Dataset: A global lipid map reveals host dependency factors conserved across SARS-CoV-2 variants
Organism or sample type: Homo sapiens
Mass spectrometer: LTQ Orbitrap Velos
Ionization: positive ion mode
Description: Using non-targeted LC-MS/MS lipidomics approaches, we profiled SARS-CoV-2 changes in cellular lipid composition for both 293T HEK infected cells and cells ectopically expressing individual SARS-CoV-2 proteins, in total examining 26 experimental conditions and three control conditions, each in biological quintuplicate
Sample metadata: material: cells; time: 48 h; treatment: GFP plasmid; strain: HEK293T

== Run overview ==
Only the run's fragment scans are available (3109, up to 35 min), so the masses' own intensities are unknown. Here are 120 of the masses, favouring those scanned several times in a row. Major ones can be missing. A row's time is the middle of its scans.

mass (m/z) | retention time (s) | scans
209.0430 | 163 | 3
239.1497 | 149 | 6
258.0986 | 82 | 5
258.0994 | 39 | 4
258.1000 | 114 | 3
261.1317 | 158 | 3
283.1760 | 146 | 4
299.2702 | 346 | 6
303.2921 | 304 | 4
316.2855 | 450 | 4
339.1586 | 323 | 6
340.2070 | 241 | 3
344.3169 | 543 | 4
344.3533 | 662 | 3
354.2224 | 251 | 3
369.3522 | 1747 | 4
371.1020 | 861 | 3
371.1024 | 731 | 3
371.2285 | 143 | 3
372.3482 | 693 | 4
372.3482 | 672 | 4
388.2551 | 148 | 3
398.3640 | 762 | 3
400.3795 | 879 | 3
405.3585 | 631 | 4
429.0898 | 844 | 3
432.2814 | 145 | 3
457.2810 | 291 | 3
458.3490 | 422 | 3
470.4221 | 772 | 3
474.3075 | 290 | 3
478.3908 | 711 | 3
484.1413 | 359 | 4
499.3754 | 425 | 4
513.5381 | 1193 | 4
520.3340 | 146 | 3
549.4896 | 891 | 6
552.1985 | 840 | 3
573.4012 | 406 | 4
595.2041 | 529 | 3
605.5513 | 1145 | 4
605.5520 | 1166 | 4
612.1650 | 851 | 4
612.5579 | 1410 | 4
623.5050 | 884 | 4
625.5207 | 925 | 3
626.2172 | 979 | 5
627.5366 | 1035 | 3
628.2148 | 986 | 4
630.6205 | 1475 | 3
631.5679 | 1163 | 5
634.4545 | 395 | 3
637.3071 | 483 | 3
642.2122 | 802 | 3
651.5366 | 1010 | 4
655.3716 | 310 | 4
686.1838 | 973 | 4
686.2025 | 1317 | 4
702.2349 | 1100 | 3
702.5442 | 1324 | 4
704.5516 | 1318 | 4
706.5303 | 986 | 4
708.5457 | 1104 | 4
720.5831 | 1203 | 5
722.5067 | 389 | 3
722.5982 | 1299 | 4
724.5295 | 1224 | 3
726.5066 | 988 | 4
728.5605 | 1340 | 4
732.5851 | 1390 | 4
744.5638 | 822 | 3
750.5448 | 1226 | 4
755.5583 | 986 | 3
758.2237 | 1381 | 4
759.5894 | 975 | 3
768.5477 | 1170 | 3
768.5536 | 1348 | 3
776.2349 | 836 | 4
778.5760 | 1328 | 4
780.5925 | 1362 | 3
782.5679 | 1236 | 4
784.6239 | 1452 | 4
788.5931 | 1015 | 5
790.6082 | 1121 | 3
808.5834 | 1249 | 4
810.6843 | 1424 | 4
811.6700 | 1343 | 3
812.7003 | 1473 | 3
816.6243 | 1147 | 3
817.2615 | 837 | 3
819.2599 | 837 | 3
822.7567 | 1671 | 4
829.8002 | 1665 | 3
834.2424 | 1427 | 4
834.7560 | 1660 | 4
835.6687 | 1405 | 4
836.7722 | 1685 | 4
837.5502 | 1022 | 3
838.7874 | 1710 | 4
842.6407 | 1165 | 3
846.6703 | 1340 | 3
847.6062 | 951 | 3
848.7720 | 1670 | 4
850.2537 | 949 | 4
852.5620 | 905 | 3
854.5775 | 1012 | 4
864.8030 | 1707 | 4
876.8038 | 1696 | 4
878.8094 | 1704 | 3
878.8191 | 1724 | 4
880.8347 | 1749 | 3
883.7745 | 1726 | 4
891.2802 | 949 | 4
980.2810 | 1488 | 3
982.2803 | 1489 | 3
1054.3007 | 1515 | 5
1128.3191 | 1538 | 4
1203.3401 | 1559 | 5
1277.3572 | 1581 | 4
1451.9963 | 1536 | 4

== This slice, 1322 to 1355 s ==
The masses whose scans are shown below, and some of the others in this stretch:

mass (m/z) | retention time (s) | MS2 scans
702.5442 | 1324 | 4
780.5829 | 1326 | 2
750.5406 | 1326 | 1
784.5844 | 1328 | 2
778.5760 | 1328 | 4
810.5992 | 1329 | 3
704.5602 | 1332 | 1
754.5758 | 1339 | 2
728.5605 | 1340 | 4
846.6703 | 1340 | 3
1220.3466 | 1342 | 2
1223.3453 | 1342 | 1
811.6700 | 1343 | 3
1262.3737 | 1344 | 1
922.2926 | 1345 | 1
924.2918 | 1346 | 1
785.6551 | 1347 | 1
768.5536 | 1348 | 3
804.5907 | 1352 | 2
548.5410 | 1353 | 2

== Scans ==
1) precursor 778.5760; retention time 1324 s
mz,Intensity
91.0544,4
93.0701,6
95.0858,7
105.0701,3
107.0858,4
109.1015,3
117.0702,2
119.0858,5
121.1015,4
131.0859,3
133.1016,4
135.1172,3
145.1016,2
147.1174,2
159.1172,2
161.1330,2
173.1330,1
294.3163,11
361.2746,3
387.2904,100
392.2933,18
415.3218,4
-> Fragments: 392.2933 C20H43NO4P+, 387.2904 C25H39O3+. Composition C45H81NO7P+; not identified further. Class: Glycerophospholipids.

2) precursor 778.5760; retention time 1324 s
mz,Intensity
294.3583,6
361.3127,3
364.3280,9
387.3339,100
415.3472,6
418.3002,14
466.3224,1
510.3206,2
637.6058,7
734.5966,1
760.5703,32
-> Composition C45H81NO7P+; not identified further. This scan alone may not settle the call.

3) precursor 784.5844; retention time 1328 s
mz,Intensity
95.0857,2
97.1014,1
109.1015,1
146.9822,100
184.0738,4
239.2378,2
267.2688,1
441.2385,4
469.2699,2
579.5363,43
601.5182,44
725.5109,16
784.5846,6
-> Precursor loses C3H9N to 725.5109. Best ion formula, uncertain: C42H84NNaO8P+. Class: Glycerophospholipids.

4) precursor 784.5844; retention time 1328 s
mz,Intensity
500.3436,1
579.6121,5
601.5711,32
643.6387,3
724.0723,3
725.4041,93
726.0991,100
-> Best ion formula, uncertain: C42H84NNaO8P+. This scan alone may not settle the call. Much of the strong signal is not assigned to this ion.

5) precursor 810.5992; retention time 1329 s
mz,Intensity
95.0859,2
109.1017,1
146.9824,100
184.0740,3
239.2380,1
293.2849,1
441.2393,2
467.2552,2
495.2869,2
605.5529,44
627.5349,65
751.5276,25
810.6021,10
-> Precursor loses C3H9N to 751.5276. Composition C44H86NNaO8P+; not identified further. This scan alone may not settle the call.

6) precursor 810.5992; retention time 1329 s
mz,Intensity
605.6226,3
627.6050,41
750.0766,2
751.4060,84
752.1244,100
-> Composition C44H86NNaO8P+; not identified further. This scan alone may not settle the call. Much of the strong signal is not assigned to this ion.

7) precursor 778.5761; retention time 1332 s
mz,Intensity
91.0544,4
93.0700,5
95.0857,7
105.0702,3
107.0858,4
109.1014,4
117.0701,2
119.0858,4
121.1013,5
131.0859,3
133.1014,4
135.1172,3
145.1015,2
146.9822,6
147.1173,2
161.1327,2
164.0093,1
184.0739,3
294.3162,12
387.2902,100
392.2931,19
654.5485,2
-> Composition C45H81NO7P+; not identified further. Class: Glycerophospholipids.

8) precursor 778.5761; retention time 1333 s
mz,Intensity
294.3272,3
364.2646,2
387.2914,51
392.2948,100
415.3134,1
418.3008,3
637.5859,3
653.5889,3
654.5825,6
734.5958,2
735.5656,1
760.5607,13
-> Composition C45H81NO7P+; not identified further. Class: Glycerophospholipids. This scan alone may not settle the call.

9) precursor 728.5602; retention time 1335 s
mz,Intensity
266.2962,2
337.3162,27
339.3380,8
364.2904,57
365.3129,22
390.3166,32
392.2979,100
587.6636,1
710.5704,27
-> Best ion formula, uncertain: C41H79NO7P+.

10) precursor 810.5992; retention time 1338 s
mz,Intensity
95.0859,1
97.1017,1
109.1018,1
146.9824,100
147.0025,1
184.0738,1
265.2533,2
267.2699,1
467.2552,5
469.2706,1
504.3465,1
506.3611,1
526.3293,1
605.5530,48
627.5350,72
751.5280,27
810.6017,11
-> Precursor loses C3H9N to 751.5280. Best ion formula, uncertain: C44H86NNaO8P+. This scan alone may not settle the call.

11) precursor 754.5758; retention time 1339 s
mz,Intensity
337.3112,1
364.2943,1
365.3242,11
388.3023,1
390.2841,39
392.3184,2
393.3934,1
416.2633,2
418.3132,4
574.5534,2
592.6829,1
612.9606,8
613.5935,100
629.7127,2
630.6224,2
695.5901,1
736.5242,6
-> Best ion formula, uncertain: C43H81NO7P+. Class: Glycerophospholipids.

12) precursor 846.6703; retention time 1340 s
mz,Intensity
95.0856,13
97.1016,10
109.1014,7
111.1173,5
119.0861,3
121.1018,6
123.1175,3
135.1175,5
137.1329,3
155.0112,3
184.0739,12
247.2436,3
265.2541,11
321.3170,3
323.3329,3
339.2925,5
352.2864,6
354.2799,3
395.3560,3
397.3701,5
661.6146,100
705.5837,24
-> By mass alone: 135.1175 C10H15+, 121.1018 C9H13+, 109.1014 C8H13+, 97.1016 C7H13+, 95.0856 C7H11+.

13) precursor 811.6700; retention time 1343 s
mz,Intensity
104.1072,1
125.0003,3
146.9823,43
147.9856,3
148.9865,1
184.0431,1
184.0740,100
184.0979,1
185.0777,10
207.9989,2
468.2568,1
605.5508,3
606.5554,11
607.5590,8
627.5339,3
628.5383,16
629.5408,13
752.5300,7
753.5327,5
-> Assigned product ions: 629.5408 C36H74N2O4P+, 184.0740 C5H15NO4P+. [M+H]+ of SM 42:3;O2, C47H91N2O6P.

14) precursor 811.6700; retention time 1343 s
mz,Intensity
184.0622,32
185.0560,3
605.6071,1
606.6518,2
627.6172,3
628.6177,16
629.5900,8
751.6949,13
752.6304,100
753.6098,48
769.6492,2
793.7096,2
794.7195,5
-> Composition C47H92N2O6P+; not identified further. This scan alone may not settle the call.

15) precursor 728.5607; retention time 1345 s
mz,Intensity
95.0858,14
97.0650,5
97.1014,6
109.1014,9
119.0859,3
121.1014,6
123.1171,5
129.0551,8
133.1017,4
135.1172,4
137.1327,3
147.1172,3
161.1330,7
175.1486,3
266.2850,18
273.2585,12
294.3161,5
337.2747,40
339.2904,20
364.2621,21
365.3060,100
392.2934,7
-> Ion C41H79NO7P+, likely [M+H]+ of C41H78NO7P; structure open. Class: Glycerophospholipids.

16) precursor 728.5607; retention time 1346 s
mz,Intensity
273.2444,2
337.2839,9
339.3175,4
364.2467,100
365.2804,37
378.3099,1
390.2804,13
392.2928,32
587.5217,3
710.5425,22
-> Best ion formula, uncertain: C41H79NO7P+.

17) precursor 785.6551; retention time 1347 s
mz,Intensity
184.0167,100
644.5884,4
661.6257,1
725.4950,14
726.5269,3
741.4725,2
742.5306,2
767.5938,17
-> Ion C45H90N2O6P+, likely [M+H]+ of C45H89N2O6P; structure open.

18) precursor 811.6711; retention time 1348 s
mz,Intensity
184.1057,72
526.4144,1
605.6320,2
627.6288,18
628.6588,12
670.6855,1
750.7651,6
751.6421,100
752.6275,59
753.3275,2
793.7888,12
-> Best ion formula, uncertain: C47H92N2O6P+. This scan alone may not settle the call.

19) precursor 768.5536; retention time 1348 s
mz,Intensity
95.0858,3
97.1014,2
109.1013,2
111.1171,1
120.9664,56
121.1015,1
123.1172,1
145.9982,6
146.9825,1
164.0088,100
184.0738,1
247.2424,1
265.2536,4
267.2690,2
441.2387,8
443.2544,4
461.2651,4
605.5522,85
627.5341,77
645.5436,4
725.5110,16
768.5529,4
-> [M+Na]+ of PE 36:1, C41H80NO8P.

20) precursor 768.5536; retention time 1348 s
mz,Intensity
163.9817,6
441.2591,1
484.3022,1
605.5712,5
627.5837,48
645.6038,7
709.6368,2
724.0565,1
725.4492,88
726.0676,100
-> Best ion formula, uncertain: C41H80NNaO8P+. This scan alone may not settle the call. Much of the strong signal is not assigned to this ion.

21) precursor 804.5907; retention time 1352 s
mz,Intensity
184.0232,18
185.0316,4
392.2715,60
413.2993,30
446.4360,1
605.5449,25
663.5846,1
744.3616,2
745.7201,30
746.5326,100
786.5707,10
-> Composition C47H83NO7P+; not identified further. This scan alone may not settle the call.

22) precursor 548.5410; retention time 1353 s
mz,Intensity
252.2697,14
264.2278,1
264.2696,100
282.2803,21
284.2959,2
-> Assigned ions: 282.2803 C18H36NO+, 264.2696 C18H34N+, 252.2697 C17H34N+. Level 3: Cer 18:1;O2/18:0 | C36H71NO3 | [M+H-H2O]+. Double-bond positions are not determined.

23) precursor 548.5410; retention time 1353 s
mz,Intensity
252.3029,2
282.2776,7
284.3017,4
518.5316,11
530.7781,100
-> Precursor loses CH2O to 518.5316. Composition C36H70NO2+; not identified further. This scan alone may not settle the call. Much of the strong signal is not assigned to this ion.

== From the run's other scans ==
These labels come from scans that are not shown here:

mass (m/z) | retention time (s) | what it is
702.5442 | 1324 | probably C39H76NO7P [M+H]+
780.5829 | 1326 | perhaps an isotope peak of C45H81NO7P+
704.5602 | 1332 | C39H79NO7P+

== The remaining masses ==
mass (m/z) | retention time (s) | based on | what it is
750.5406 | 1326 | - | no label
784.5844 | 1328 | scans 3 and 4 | tentatively C42H84NNaO8P+
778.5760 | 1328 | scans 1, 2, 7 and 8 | C45H81NO7P+
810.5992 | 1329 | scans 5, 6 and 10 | probably C44H86NNaO8P+
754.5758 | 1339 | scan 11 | tentatively C43H81NO7P+
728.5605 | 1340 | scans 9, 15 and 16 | probably C41H78NO7P [M+H]+
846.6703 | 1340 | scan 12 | no label
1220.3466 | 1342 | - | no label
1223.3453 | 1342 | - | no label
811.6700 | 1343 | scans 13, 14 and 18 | SM 42:3;O2, C47H91N2O6P [M+H]+
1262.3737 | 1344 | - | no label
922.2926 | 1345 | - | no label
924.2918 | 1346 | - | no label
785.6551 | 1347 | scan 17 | probably C45H89N2O6P [M+H]+
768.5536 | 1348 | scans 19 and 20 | PE 36:1, C41H80NO8P [M+Na]+
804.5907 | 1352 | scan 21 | probably C47H83NO7P+
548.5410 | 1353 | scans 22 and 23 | Cer 18:1;O2/18:0, C36H71NO3 [M+H-H2O]+